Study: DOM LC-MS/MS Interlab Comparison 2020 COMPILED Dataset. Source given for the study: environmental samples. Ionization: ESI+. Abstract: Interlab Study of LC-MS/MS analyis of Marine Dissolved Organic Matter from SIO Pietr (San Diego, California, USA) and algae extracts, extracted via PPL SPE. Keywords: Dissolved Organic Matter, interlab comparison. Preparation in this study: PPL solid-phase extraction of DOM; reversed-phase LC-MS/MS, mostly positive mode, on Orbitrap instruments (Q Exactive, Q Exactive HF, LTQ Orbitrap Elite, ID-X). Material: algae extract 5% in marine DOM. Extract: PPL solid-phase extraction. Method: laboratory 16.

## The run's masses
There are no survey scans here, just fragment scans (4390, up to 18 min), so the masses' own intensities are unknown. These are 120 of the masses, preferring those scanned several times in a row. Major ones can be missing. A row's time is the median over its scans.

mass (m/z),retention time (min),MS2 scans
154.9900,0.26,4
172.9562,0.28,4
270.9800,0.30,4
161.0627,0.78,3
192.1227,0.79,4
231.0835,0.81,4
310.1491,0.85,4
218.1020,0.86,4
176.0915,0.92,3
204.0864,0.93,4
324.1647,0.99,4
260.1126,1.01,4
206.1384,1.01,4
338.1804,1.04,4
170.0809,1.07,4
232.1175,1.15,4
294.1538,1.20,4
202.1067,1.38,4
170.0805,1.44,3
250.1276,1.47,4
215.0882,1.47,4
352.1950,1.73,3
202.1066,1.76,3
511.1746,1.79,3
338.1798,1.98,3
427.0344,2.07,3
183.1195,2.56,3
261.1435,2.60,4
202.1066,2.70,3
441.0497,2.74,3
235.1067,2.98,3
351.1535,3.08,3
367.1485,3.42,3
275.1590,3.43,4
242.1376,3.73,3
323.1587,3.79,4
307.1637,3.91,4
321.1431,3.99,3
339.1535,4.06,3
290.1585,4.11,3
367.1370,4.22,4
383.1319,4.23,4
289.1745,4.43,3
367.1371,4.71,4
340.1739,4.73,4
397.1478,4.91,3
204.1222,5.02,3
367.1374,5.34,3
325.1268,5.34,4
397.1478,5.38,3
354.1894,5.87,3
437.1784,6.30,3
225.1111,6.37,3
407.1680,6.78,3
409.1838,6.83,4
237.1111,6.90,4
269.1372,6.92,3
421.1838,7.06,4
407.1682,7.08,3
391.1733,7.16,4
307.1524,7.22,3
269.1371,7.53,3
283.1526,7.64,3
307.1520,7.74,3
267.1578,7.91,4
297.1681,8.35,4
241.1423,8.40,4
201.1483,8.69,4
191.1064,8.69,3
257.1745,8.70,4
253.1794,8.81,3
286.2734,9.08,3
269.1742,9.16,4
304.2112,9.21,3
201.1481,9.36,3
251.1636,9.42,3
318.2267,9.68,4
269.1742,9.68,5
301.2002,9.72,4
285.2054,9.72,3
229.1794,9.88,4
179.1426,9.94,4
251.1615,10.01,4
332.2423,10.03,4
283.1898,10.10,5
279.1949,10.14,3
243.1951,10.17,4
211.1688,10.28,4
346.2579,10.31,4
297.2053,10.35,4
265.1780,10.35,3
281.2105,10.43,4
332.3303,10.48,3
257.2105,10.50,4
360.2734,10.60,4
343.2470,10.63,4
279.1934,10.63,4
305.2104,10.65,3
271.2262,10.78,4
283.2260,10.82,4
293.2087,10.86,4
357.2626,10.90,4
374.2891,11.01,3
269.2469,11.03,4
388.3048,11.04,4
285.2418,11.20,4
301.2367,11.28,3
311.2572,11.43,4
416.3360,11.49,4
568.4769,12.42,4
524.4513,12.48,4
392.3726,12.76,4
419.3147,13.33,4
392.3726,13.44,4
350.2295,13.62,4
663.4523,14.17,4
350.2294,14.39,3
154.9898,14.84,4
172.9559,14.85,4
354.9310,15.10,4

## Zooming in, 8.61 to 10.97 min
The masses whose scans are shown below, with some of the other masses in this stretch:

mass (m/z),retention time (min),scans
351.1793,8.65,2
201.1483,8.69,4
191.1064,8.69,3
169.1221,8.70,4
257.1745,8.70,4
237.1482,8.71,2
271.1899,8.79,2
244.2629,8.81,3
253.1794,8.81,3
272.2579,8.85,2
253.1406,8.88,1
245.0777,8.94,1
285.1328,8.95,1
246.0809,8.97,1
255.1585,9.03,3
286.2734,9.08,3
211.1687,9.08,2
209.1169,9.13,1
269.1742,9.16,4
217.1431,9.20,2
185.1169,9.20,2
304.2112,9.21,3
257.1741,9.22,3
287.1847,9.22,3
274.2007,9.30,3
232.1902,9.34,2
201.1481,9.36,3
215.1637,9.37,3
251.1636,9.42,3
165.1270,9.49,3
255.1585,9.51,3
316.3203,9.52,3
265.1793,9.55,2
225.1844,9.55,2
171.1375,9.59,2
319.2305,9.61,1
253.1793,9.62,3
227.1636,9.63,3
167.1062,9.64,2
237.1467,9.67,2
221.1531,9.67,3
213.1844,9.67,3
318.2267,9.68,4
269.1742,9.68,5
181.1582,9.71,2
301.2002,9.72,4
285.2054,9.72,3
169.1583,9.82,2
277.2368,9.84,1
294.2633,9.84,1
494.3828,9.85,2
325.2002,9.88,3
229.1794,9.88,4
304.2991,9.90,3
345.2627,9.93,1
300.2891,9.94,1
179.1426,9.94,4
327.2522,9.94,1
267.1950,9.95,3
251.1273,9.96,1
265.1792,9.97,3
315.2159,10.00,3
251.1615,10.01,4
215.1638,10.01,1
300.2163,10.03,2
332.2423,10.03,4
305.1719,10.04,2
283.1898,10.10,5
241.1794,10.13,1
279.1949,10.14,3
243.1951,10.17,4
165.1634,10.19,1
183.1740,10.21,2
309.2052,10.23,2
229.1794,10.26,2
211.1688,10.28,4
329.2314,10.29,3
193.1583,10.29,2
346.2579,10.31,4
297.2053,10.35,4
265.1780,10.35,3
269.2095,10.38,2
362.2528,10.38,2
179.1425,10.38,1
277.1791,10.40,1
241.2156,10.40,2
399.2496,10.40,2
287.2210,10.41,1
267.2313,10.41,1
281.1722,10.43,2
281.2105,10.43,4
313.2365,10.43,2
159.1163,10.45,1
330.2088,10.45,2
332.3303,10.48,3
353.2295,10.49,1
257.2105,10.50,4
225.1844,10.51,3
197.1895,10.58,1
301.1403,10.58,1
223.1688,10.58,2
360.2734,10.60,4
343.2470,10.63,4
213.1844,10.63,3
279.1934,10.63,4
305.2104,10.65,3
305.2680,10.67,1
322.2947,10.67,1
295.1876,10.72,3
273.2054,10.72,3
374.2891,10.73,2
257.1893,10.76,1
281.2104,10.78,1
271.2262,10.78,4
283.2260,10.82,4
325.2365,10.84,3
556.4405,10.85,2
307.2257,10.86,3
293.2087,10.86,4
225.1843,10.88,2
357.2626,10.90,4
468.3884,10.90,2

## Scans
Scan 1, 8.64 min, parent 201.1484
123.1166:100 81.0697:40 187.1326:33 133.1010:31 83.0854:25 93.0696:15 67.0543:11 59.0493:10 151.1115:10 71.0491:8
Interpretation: Likely formula C11H20O3 ([M+H]+, ion C11H21O3+). (p = 0.99). Likely class: Fatty Acyls.
Peak assignments:
59.0493 C3H7O+
67.0543 C5H7+
71.0491 C4H7O+
81.0697 C6H9+
83.0854 C6H11+
93.0696 C7H9+
123.1166 C9H15+
133.1010 C10H13+
151.1115 C10H15O+
187.1326 C10H19O3+
Possible structures for C11H20O3 [M+H]+ (probability):
Methyl 9-oxodecanoate, COC(=O)CCCCCCCC(C)=O 43%
methyl (2S,4S,6R)-2,4,6-trimethyl-7-oxoheptanoate, COC(=O)C(C)CC(C)CC(C)C=O 5%
not listed 52%

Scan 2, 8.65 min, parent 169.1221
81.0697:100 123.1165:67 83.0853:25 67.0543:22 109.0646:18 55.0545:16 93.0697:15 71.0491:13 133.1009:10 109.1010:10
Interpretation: Composition C10H17O2+; not identified further. May be an in-source fragment. (p = 1.00).
Peak assignments:
55.0545 C4H7+
67.0543 C5H7+
71.0491 C4H7O+
81.0697 C6H9+
83.0853 C6H11+
93.0697 C7H9+
109.0646 C7H9O+
109.1010 C8H13+
123.1165 C9H15+
133.1009 C10H13+

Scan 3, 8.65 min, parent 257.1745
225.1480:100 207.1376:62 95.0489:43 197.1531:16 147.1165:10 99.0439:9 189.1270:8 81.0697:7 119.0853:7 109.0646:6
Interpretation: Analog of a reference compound (CCCCCCC1OC23OC1CCC2CCC(O)C3O); mass difference -28.0313, -C2H4. That gives C14H24O4 ([M+H]+). The scaffold is a hypothesis.
Peak assignments:
81.0697 C6H9+
95.0489 C6H7O+
99.0439 C5H7O2+
109.0646 C7H9O+
119.0853 C9H11+
147.1165 C11H15+
189.1270 C13H17O+
197.1531 C12H21O2+
207.1376 C13H19O2+
225.1480 C13H21O3+

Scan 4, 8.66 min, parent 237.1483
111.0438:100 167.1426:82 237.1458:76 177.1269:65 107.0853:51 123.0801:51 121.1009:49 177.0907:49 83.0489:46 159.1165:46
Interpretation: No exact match. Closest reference: Dihydroartemisinin, CC1CCC2C(C)C(O)OC3OC4(C)CCC1C32OO4 ([M+H-2H2O]+ 249.1485), shifted by -12.0000 (-C). That gives C14H21O3+. The link is tentative.
Peak assignments:
83.0489 C5H7O+
107.0853 C8H11+
121.1009 C9H13+
123.0801 C8H11O+
159.1165 C12H15+
177.1269 C12H17O+
237.1458 precursor

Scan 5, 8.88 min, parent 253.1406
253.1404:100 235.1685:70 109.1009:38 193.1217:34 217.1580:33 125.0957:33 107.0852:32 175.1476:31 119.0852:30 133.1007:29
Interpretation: Best ion formula, uncertain: C12H22NaO4+. This scan alone may not settle the call. (p = 0.76).
Peak assignments:
107.0852 C8H11+
109.1009 C8H13+
119.0852 C9H11+
125.0957 C8H13O+
133.1007 C10H13+
193.1217 C12H17O2+
253.1404 precursor

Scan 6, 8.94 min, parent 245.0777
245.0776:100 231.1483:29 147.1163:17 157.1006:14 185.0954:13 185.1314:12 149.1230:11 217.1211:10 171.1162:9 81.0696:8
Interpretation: Likely formula C12H14O4 ([M+Na]+, ion C12H14NaO4+).

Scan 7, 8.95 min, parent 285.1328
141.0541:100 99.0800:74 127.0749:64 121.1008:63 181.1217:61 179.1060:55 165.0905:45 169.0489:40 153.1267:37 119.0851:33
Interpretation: Likely formula C14H20O6 ([M+H]+, ion C14H21O6+). (p = 0.89).
Peak assignments:
99.0800 C6H11O+
119.0851 C9H11+
121.1008 C9H13+
127.0749 C7H11O2+
141.0541 C7H9O3+
153.1267 C10H17O+
165.0905 C10H13O2+
169.0489 C8H9O4+
179.1060 C11H15O2+
181.1217 C11H17O2+

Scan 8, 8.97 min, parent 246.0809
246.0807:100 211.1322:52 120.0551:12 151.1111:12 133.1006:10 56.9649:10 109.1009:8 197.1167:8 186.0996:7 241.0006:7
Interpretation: By mass alone: 120.0551 C6H6N3+, 109.1009 C8H13+. No confident formula. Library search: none.

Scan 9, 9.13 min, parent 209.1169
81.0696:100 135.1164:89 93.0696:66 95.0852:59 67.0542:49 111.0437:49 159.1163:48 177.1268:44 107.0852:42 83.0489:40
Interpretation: Composition C12H17O3+; not identified further. This scan alone may not settle the call. (p = 0.98).
Peak assignments:
67.0542 C5H7+
81.0696 C6H9+
83.0489 C5H7O+
93.0696 C7H9+
95.0852 C7H11+
107.0852 C8H11+
111.0437 C6H7O2+
135.1164 C10H15+

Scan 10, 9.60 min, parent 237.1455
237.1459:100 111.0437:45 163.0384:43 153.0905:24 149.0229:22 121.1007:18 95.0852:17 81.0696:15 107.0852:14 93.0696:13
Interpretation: Composition C12H22NaO3+; not identified further. (p = 0.91).
Peak assignments:
81.0696 C6H9+
93.0696 C7H9+
95.0852 C7H11+
107.0852 C8H11+
111.0437 C6H7O2+
121.1007 C9H13+
153.0905 C9H13O2+
237.1459 precursor

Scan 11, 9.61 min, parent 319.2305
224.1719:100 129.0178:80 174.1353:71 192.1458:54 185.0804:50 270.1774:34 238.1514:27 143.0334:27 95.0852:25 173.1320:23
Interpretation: Composition C16H32NO5+; not identified further. What was isolated is the M+1 isotope of that ion.

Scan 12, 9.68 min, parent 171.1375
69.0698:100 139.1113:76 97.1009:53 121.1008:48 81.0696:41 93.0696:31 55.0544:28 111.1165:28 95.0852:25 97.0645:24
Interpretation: Tentatively the lipid FA 9:1 methyl ester (C10H18O2, [M+H]+). (p = 0.52).
Peak assignments:
55.0544 C4H7+
69.0698 C5H9+
81.0696 C6H9+
93.0696 C7H9+
95.0852 C7H11+
97.0645 C6H9O+
97.1009 C7H13+
111.1165 C8H15+
121.1008 C9H13+
139.1113 C9H15O+

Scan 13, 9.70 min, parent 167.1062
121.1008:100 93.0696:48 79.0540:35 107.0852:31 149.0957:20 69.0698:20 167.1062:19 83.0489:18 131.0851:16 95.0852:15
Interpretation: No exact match. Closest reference: FA 9:2 ([M+H]+ 155.1067), shifted by +12.0000 (+C). Formula C10H14O2, [M+H]+. The link is tentative.
Peak assignments:
69.0698 C5H9+
79.0540 C6H7+
83.0489 C5H7O+
93.0696 C7H9+
95.0852 C7H11+
107.0852 C8H11+
121.1008 C9H13+
131.0851 C10H11+
149.0957 C10H13O+
167.1062 precursor

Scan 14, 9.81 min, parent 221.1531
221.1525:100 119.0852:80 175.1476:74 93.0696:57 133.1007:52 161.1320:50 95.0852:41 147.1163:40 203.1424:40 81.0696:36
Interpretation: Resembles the [M+H-2H2O]+ spectrum of 5-hydroxyculmorin (CC1(C)C(O)CCC2(C)C3C(O)CC2(C)C(O)C31, m/z 219.1743); the precursor differs by +O -CH2. Ion formula C14H21O2+. The formula is firmer than the structure.
Peak assignments:
81.0696 C6H9+
93.0696 C7H9+
95.0852 C7H11+
119.0852 C9H11+
133.1007 C10H13+
147.1163 C11H15+
161.1320 C12H17+
175.1476 C13H19+
203.1424 C14H19O+
221.1525 precursor

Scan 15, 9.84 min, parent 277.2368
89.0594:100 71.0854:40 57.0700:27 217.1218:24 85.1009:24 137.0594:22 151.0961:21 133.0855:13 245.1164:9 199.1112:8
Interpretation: Likely formula C15H32O4 ([M+H]+, ion C15H33O4+). (p = 0.97).
Peak assignments:
57.0700 C4H9+
71.0854 C5H11+
85.1009 C6H13+
151.0961 C6H15O4+
Possible structures for C15H32O4 [M+H]+ (probability):
2-[2-(2-nonoxyethoxy)ethoxy]ethanol, CCCCCCCCCOCCOCCOCCO 52%
not listed 48%

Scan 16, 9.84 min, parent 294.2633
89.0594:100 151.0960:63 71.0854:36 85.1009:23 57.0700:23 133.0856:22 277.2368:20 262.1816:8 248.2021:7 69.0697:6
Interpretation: Elutes with scan 15, and together they fit one molecule, C15H32O4, as [M+H]+ there and [M+NH4]+ here. [M+NH4]+ of C15H32O4; best candidate, uncertain: 2-[2-(2-nonoxyethoxy)ethoxy]ethanol, CCCCCCCCCOCCOCCOCCO. (p = 0.51).
Peak assignments:
57.0700 C4H9+
69.0697 C5H9+
71.0854 C5H11+
85.1009 C6H13+
151.0960 C6H15O4+
277.2368 C15H33O4+
Possible structures for C15H32O4 [M+NH4]+ (probability):
2-[2-(2-nonoxyethoxy)ethoxy]ethanol, CCCCCCCCCOCCOCCOCCO 51%
2-[2-[2-(7-methyloctoxy)ethoxy]ethoxy]ethanol, CC(C)CCCCCCOCCOCCOCCO 3%
not listed 46%

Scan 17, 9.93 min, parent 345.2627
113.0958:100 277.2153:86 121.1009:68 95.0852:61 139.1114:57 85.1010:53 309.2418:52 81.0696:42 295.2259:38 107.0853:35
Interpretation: Tentatively the lipid FA 18:1;O3 methyl ester (C19H36O5, [M+H]+). (p = 0.53).
Peak assignments:
81.0696 C6H9+
85.1010 C6H13+
95.0852 C7H11+
107.0853 C8H11+
113.0958 C7H13O+
121.1009 C9H13+
139.1114 C9H15O+
277.2153 C18H29O2+
295.2259 C18H31O3+
309.2418 C19H33O3+

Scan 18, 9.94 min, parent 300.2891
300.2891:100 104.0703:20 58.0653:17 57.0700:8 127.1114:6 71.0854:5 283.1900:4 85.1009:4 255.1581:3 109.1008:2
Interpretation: Composition C18H38NO2+; not identified further. (p = 1.00).
Peak assignments:
57.0700 C4H9+
58.0653 C3H8N+
71.0854 C5H11+
85.1009 C6H13+
104.0703 C4H10NO2+
109.1008 C8H13+
127.1114 C8H15O+
300.2891 precursor

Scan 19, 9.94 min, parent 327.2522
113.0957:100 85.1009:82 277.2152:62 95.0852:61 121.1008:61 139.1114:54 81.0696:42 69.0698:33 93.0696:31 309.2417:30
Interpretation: Comes out with scan 17, and together they fit one molecule, C19H36O5, as [M+H]+ there and [M+H-H2O]+ here. That would make the ion C19H35O4+.
Peak assignments:
69.0698 C5H9+
81.0696 C6H9+
85.1009 C6H13+
93.0696 C7H9+
95.0852 C7H11+
113.0957 C7H13O+
121.1008 C9H13+
139.1114 C9H15O+
309.2417 C19H33O3+

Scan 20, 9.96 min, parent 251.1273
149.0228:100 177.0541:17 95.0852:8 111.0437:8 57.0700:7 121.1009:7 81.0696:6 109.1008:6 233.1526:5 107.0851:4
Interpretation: Likely formula C14H18O4 ([M+H]+, ion C14H19O4+). (p = 0.94).
Peak assignments:
57.0700 C4H9+
81.0696 C6H9+
95.0852 C7H11+
107.0851 C8H11+
109.1008 C8H13+
111.0437 C6H7O2+
121.1009 C9H13+
149.0228 C8H5O3+
177.0541 C10H9O3+

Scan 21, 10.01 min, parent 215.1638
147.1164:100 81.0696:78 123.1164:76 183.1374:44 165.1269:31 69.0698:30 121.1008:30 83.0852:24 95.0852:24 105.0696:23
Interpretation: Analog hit: FA 12:2;O2 | [M+H]+ | delta -13.9793 | +H2 -O. Formula C12H22O3, [M+H]+. Most simply a carbonyl reduced to CH2, position undetermined. The link is tentative.
Peak assignments:
69.0698 C5H9+
81.0696 C6H9+
83.0852 C6H11+
95.0852 C7H11+
105.0696 C8H9+
121.1008 C9H13+
123.1164 C9H15+
147.1164 C11H15+
165.1269 C11H17O+
183.1374 C11H19O2+

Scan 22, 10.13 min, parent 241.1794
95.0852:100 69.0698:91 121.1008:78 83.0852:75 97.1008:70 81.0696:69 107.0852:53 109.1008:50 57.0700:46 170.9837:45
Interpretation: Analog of FA 18:2;O; mass difference -56.0626, -C4H8. That gives C14H24O3 ([M+H]+). Suggests C4H8 fewer (shorter chain). The formula is firmer than the structure.
Peak assignments:
57.0700 C4H9+
69.0698 C5H9+
81.0696 C6H9+
83.0852 C6H11+
95.0852 C7H11+
97.1008 C7H13+
107.0852 C8H11+
109.1008 C8H13+
121.1008 C9H13+

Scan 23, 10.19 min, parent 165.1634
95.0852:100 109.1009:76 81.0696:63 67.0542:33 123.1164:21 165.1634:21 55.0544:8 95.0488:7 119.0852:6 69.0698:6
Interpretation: Composition C12H21+; not identified further. (p = 1.00).
Peak assignments:
55.0544 C4H7+
67.0542 C5H7+
69.0698 C5H9+
81.0696 C6H9+
95.0852 C7H11+
109.1009 C8H13+
123.1164 C9H15+
165.1634 precursor

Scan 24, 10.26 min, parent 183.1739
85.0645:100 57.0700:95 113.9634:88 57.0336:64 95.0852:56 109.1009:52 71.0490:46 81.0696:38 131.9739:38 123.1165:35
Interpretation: Composition C12H23O+; not identified further. (p = 0.94).
Peak assignments:
57.0336 C3H5O+
57.0700 C4H9+
71.0490 C4H7O+
81.0696 C6H9+
85.0645 C5H9O+
95.0852 C7H11+
109.1009 C8H13+
123.1165 C9H15+

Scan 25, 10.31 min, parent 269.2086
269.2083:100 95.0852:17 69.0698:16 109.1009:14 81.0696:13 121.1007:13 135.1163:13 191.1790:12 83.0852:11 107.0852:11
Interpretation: Best ion formula, uncertain: C14H30NaO3+. Another ion of the same compound would help confirm this. (p = 0.71).
Peak assignments:
69.0698 C5H9+
81.0696 C6H9+
83.0852 C6H11+
95.0852 C7H11+
107.0852 C8H11+
109.1009 C8H13+
121.1007 C9H13+
135.1163 C10H15+
191.1790 C14H23+
269.2083 precursor

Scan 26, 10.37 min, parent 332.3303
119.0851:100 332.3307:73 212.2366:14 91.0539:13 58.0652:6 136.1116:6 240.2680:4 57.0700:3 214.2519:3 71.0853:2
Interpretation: Composition C23H42N+; not identified further. (p = 1.00). Likely class: Benzene and substituted derivatives.
Peak assignments:
58.0652 C3H8N+
91.0539 C7H7+
119.0851 C9H11+
136.1116 C9H14N+
212.2366 C14H30N+
332.3307 precursor

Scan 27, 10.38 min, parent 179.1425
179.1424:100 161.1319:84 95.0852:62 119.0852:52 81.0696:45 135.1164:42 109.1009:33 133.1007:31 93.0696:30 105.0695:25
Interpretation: Composition C12H19O+; not identified further. (p = 1.00).
Peak assignments:
81.0696 C6H9+
93.0696 C7H9+
95.0852 C7H11+
105.0695 C8H9+
109.1009 C8H13+
119.0852 C9H11+
133.1007 C10H13+
135.1164 C10H15+
161.1319 C12H17+
179.1424 precursor

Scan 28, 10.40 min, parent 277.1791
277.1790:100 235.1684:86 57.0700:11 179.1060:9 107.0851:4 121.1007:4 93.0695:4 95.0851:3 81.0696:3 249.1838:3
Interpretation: Composition C17H25O3+; not identified further. (p = 1.00).
Peak assignments:
57.0700 C4H9+
93.0695 C7H9+
95.0851 C7H11+
107.0851 C8H11+
121.1007 C9H13+
179.1060 C11H15O2+
235.1684 C15H23O2+
277.1790 precursor

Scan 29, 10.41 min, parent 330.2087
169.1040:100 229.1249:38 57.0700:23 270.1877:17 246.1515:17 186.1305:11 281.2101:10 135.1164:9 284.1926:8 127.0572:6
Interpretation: Likely formula C17H31NO3S ([M+H]+, ion C17H32NO3S+). (p = 0.90).
Peak assignments:
57.0700 C4H9+
127.0572 C7H11S+
135.1164 C10H15+
169.1040 C10H17S+
186.1305 C10H20NS+
229.1249 C12H21O2S+
246.1515 C12H24NO2S+
270.1877 C15H28NOS+
281.2101 C17H29O3+

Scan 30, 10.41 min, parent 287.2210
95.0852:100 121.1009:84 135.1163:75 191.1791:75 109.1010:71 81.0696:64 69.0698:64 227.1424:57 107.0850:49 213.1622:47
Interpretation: Likely formula C16H30O4 ([M+H]+, ion C16H31O4+). (p = 0.96).
Peak assignments:
69.0698 C5H9+
81.0696 C6H9+
95.0852 C7H11+
107.0850 C8H11+
109.1010 C8H13+
121.1009 C9H13+
135.1163 C10H15+
191.1791 C14H23+

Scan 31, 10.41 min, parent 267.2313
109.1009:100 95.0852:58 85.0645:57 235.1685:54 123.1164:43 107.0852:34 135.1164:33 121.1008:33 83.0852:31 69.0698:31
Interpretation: Likely formula C17H30O2 ([M+H]+, ion C17H31O2+). (p = 0.88).
Peak assignments:
69.0698 C5H9+
83.0852 C6H11+
85.0645 C5H9O+
95.0852 C7H11+
107.0852 C8H11+
109.1009 C8H13+
121.1008 C9H13+
123.1164 C9H15+
135.1164 C10H15+

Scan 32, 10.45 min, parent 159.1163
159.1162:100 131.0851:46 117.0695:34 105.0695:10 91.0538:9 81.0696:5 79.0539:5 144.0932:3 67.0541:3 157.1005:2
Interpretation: Composition C12H15+; not identified further. (p = 1.00).
Peak assignments:
67.0541 C5H7+
79.0539 C6H7+
81.0696 C6H9+
91.0538 C7H7+
105.0695 C8H9+
117.0695 C9H9+
131.0851 C10H11+
159.1162 precursor

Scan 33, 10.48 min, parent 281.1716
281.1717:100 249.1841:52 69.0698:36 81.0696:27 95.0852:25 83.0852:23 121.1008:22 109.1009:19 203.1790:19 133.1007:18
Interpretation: Likely formula C14H26O4 ([M+Na]+, ion C14H26NaO4+). (p = 0.74).
Peak assignments:
69.0698 C5H9+
81.0696 C6H9+
83.0852 C6H11+
95.0852 C7H11+
109.1009 C8H13+
121.1008 C9H13+
133.1007 C10H13+
281.1717 precursor

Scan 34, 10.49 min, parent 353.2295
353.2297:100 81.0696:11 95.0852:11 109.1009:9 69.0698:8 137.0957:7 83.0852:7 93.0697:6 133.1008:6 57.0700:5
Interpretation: Likely formula C18H34O5 ([M+Na]+, ion C18H34NaO5+). Another ion of the same compound would help confirm this. (p = 0.91).
Peak assignments:
57.0700 C4H9+
69.0698 C5H9+
81.0696 C6H9+
83.0852 C6H11+
93.0697 C7H9+
95.0852 C7H11+
109.1009 C8H13+
133.1008 C10H13+
137.0957 C9H13O+
353.2297 precursor

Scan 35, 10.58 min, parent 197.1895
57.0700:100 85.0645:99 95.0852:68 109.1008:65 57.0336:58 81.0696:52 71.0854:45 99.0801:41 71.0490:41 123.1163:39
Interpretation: Composition C13H25O+; not identified further. (p = 0.99).
Peak assignments:
57.0336 C3H5O+
57.0700 C4H9+
71.0490 C4H7O+
71.0854 C5H11+
81.0696 C6H9+
85.0645 C5H9O+
95.0852 C7H11+
99.0801 C6H11O+
109.1008 C8H13+
123.1163 C9H15+

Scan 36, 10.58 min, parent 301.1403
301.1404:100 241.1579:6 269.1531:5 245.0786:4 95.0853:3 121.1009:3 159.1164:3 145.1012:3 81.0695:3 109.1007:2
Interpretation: Likely formula C16H22O4 ([M+Na]+, ion C16H22NaO4+). (p = 0.92).
Peak assignments:
81.0695 C6H9+
95.0853 C7H11+
109.1007 C8H13+
121.1009 C9H13+
145.1012 C11H13+
159.1164 C12H15+
245.0786 C12H14NaO4+
301.1404 precursor

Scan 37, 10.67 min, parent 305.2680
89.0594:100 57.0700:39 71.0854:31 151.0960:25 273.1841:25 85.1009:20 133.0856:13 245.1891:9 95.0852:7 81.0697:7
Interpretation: Composition C17H37O4+; not identified further. (p = 1.00).
Peak assignments:
57.0700 C4H9+
71.0854 C5H11+
81.0697 C6H9+
85.1009 C6H13+
95.0852 C7H11+
151.0960 C6H15O4+

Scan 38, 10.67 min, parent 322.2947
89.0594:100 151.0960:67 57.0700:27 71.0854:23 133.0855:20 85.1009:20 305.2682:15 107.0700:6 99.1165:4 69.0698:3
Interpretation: Likely 2-[2-(2-undecoxyethoxy)ethoxy]ethanol, CCCCCCCCCCCOCCOCCOCCO or a close isomer (C17H36O4, [M+NH4]+). (p = 0.71).
Peak assignments:
57.0700 C4H9+
71.0854 C5H11+
85.1009 C6H13+
107.0700 C4H11O3+
151.0960 C6H15O4+
305.2682 C17H37O4+

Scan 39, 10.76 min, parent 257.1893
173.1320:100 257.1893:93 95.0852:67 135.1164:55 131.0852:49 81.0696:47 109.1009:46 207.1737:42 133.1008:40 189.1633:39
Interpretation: Composition C18H25O+; not identified further. (p = 1.00).
Peak assignments:
81.0696 C6H9+
95.0852 C7H11+
109.1009 C8H13+
131.0852 C10H11+
133.1008 C10H13+
135.1164 C10H15+
173.1320 C13H17+
189.1633 C14H21+
207.1737 C14H23O+
257.1893 precursor

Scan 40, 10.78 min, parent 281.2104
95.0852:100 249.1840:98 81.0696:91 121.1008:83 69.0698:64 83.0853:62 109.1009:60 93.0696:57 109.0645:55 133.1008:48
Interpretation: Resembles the [M+H]+ spectrum of FA 18:2;O (m/z 297.2424); the precursor differs by -CH4. Formula C17H28O3, [M+H]+. The link is tentative.
Peak assignments:
69.0698 C5H9+
81.0696 C6H9+
83.0853 C6H11+
93.0696 C7H9+
95.0852 C7H11+
109.0645 C7H9O+
109.1009 C8H13+
121.1008 C9H13+
133.1008 C10H13+

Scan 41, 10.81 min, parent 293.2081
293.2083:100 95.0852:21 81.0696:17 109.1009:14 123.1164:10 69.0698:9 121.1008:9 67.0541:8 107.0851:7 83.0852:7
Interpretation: Composition C16H30NaO3+; not identified further. Another ion of the same compound would help confirm this. (p = 0.91).
Peak assignments:
67.0541 C5H7+
69.0698 C5H9+
81.0696 C6H9+
83.0852 C6H11+
95.0852 C7H11+
107.0851 C8H11+
109.1009 C8H13+
121.1008 C9H13+
123.1164 C9H15+
293.2083 precursor

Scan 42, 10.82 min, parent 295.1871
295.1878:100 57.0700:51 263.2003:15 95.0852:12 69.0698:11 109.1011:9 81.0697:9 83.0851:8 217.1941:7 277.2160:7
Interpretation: Composition C15H28NaO4+; not identified further. Another ion of the same compound would help confirm this. (p = 0.91).
Peak assignments:
57.0700 C4H9+
69.0698 C5H9+
81.0697 C6H9+
83.0851 C6H11+
95.0852 C7H11+
109.1011 C8H13+
295.1878 precursor

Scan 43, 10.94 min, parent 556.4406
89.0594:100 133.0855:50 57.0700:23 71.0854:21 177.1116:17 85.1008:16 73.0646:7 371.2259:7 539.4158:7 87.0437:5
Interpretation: Level 3: related to the [M+NH4]+ ion of Polidocanol, CCCCCCCCCCCCOCCOCCOCCOCCOCCOCCOCCOCCOCCO, with -C2H4O (-44.0262 Da). So [M+NH4]+ of C28H58O9. The scaffold is a hypothesis.
Peak assignments:
57.0700 C4H9+
71.0854 C5H11+
73.0646 C4H9O+
85.1008 C6H13+
87.0437 C4H7O2+
89.0594 C4H9O2+
133.0855 C6H13O3+
177.1116 C8H17O4+
371.2259 C16H35O9+
539.4158 C28H59O9+

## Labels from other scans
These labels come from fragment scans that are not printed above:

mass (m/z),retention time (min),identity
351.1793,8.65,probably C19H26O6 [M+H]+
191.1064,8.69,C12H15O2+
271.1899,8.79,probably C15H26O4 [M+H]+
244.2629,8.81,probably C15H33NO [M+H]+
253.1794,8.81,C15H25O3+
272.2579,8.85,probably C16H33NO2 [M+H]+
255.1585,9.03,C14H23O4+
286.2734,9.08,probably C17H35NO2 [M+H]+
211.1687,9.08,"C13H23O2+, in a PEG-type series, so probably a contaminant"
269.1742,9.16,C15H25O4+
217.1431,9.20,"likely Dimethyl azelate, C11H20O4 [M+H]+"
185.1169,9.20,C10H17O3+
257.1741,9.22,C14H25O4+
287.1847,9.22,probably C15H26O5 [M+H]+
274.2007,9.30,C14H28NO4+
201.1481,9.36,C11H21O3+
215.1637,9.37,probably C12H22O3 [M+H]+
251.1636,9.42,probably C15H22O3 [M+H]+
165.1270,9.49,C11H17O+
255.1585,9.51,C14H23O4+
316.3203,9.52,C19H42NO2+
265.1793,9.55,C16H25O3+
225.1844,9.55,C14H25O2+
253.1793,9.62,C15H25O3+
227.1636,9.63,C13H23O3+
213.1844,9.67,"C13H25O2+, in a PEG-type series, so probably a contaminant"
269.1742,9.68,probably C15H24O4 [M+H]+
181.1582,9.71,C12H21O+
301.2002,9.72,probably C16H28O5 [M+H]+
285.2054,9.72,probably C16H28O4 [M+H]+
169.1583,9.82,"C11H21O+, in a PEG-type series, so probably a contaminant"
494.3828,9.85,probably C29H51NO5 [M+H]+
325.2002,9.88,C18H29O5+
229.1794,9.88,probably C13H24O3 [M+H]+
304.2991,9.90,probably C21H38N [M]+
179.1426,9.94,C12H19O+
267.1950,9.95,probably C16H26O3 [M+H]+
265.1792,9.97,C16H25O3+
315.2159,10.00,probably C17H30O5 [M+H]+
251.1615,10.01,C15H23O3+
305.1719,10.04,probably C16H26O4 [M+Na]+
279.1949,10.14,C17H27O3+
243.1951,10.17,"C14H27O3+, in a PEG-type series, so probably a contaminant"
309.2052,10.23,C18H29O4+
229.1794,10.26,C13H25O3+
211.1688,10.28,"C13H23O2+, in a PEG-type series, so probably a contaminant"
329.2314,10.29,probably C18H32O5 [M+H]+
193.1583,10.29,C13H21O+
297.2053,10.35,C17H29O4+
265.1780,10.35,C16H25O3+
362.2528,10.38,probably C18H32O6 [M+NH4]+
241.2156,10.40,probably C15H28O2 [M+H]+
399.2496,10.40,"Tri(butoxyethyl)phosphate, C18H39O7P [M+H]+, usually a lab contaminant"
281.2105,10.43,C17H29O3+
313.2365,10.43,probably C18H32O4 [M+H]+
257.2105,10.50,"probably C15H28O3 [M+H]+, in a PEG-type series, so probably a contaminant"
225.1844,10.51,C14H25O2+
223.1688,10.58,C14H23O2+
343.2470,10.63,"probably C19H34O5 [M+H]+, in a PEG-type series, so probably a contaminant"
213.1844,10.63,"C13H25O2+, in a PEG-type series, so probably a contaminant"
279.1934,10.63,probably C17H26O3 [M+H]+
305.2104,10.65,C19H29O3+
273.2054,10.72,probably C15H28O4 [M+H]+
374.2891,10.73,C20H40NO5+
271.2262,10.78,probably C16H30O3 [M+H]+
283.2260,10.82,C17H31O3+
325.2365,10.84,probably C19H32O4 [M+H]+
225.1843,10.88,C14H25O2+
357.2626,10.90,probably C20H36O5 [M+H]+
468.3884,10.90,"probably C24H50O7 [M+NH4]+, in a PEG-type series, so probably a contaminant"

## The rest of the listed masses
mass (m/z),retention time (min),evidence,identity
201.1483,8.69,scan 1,probably C11H20O3 [M+H]+
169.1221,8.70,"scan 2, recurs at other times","C10H17O2+ (perhaps background, or a peak's tail)"
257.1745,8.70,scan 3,probably C14H24O4 [M+H]+
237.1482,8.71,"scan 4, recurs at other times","C14H21O3+ (perhaps background, or a peak's tail)"
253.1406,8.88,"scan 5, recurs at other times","tentatively C12H22NaO4+ (perhaps background, or a peak's tail)"
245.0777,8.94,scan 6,probably C12H14O4 [M+Na]+
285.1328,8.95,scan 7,probably C14H20O6 [M+H]+
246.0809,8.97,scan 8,unlabelled
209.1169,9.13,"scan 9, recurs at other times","probably C12H17O3+ (perhaps background, or a peak's tail)"
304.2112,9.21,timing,probably [M+NH4]+ of the molecule that gives 287.1847 (C15H26O5)
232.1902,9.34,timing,probably [M+NH4]+ of the molecule that gives 215.1637 (C12H22O3)
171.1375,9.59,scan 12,"tentatively FA 9:1 methyl ester, C10H18O2 [M+H]+"
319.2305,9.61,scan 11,perhaps an isotope peak of C16H32NO5+
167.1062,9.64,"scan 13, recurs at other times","probably C10H14O2 [M+H]+ (perhaps background, or a peak's tail)"
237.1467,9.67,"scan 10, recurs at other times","C12H22NaO3+ (perhaps background, or a peak's tail)"
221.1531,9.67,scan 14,C14H21O2+
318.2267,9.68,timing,probably [M+NH4]+ of the molecule that gives 301.2002 (C16H28O5)
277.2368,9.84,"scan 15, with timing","probably [M+H]+ of the molecule that gives 294.2633 (tentatively 2-[2-(2-nonoxyethoxy)ethoxy]ethanol), usually a lab contaminant"
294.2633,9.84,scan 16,"tentatively 2-[2-(2-nonoxyethoxy)ethoxy]ethanol, C15H32O4 [M+NH4]+, usually a lab contaminant"
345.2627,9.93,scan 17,"tentatively FA 18:1;O3 methyl ester, C19H36O5 [M+H]+"
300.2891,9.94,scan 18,C18H38NO2+
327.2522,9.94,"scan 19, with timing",probably [M+H-H2O]+ of the molecule that gives 345.2627 (tentatively FA 18:1;O3 methyl ester)
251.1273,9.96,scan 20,probably C14H18O4 [M+H]+
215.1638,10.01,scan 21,probably C12H22O3 [M+H]+
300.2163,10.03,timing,probably [M+NH4]+ of the molecule that gives 305.1719 (C16H26O4)
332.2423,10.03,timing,probably [M+NH4]+ of the molecule that gives 315.2159 (C17H30O5)
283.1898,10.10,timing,probably [M+H]+ of the molecule that gives 305.1719 (C16H26O4)
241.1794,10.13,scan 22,probably C14H24O3 [M+H]+
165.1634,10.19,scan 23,C12H21+
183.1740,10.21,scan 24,C12H23O+
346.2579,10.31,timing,probably [M+NH4]+ of the molecule that gives 329.2314 (C18H32O5)
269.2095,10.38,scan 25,tentatively C14H30NaO3+
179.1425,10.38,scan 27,C12H19O+
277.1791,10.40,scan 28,C17H25O3+
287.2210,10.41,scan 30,"probably C16H30O4 [M+H]+, in a PEG-type series, so probably a contaminant"
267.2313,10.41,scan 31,probably C17H30O2 [M+H]+
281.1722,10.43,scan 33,probably C14H26O4 [M+Na]+
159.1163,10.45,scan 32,C12H15+
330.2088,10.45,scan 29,probably C17H31NO3S [M+H]+
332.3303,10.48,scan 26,C23H42N+
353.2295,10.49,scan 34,probably C18H34O5 [M+Na]+
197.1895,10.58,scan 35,C13H25O+
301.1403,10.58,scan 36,probably C16H22O4 [M+Na]+
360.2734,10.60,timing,"probably [M+NH4]+ of the molecule that gives 343.2470 (C19H34O5), in a PEG-type series, so probably a contaminant"
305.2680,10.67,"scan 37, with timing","probably [M+H]+ of the molecule that gives 322.2947 (likely 2-[2-(2-undecoxyethoxy)ethoxy]ethanol or an isomer), usually a lab contaminant"
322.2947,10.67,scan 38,"likely 2-[2-(2-undecoxyethoxy)ethoxy]ethanol or an isomer, C17H36O4 [M+NH4]+, usually a lab contaminant"
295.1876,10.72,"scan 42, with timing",probably [M+Na]+ of the molecule that gives 273.2054 (C15H28O4)
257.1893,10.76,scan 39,C18H25O+
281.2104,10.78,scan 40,probably C17H28O3 [M+H]+
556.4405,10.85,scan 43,"probably C28H58O9 [M+NH4]+, in a PEG-type series, so probably a contaminant"
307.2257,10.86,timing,probably [M+H-H2O]+ of the molecule that gives 325.2365 (C19H32O4)
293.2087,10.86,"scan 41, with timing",probably [M+Na]+ of the molecule that gives 271.2262 (C16H30O3)

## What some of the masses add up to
- At 9.22 min, 2 masses probably come from one molecule, C15H26O5: 287.1847 [M+H]+ and 304.2112 [M+NH4]+.
- At 9.37 min, 2 masses probably come from one molecule, C12H22O3: 215.1637 [M+H]+ and 232.1902 [M+NH4]+.
- At 9.72 min, 2 masses probably come from one molecule, C16H28O5: 301.2002 [M+H]+ and 318.2267 [M+NH4]+.
- At 9.84 min, 2 masses probably come from one molecule, tentatively 2-[2-(2-nonoxyethoxy)ethoxy]ethanol (C15H32O4), usually a lab contaminant: 294.2633 [M+NH4]+ and 277.2368 [M+H]+.
- At 9.93 min, 2 masses probably come from one molecule, tentatively FA 18:1;O3 methyl ester (C19H36O5): 345.2627 [M+H]+ and 327.2522 [M+H-H2O]+.
- At 10.00 min, 2 masses probably come from one molecule, C17H30O5: 315.2159 [M+H]+ and 332.2423 [M+NH4]+.
- At 10.04 min, 3 masses probably come from one molecule, C16H26O4: 305.1719 [M+Na]+, 283.1898 [M+H]+ and 300.2163 [M+NH4]+.
- At 10.29 min, 2 masses probably come from one molecule, C18H32O5: 329.2314 [M+H]+ and 346.2579 [M+NH4]+.
- At 10.63 min, 2 masses probably come from one molecule, C19H34O5, in a PEG-type series, so probably a contaminant: 343.2470 [M+H]+ and 360.2734 [M+NH4]+.
- At 10.67 min, 2 masses probably come from one molecule, likely 2-[2-(2-undecoxyethoxy)ethoxy]ethanol or an isomer (C17H36O4), usually a lab contaminant: 322.2947 [M+NH4]+ and 305.2680 [M+H]+.
- At 10.72 min, 2 masses probably come from one molecule, C15H28O4: 273.2054 [M+H]+ and 295.1876 [M+Na]+.
- At 10.78 min, 2 masses probably come from one molecule, C16H30O3: 271.2262 [M+H]+ and 293.2087 [M+Na]+.
- At 10.84 min, 2 masses probably come from one molecule, C19H32O4: 325.2365 [M+H]+ and 307.2257 [M+H-H2O]+.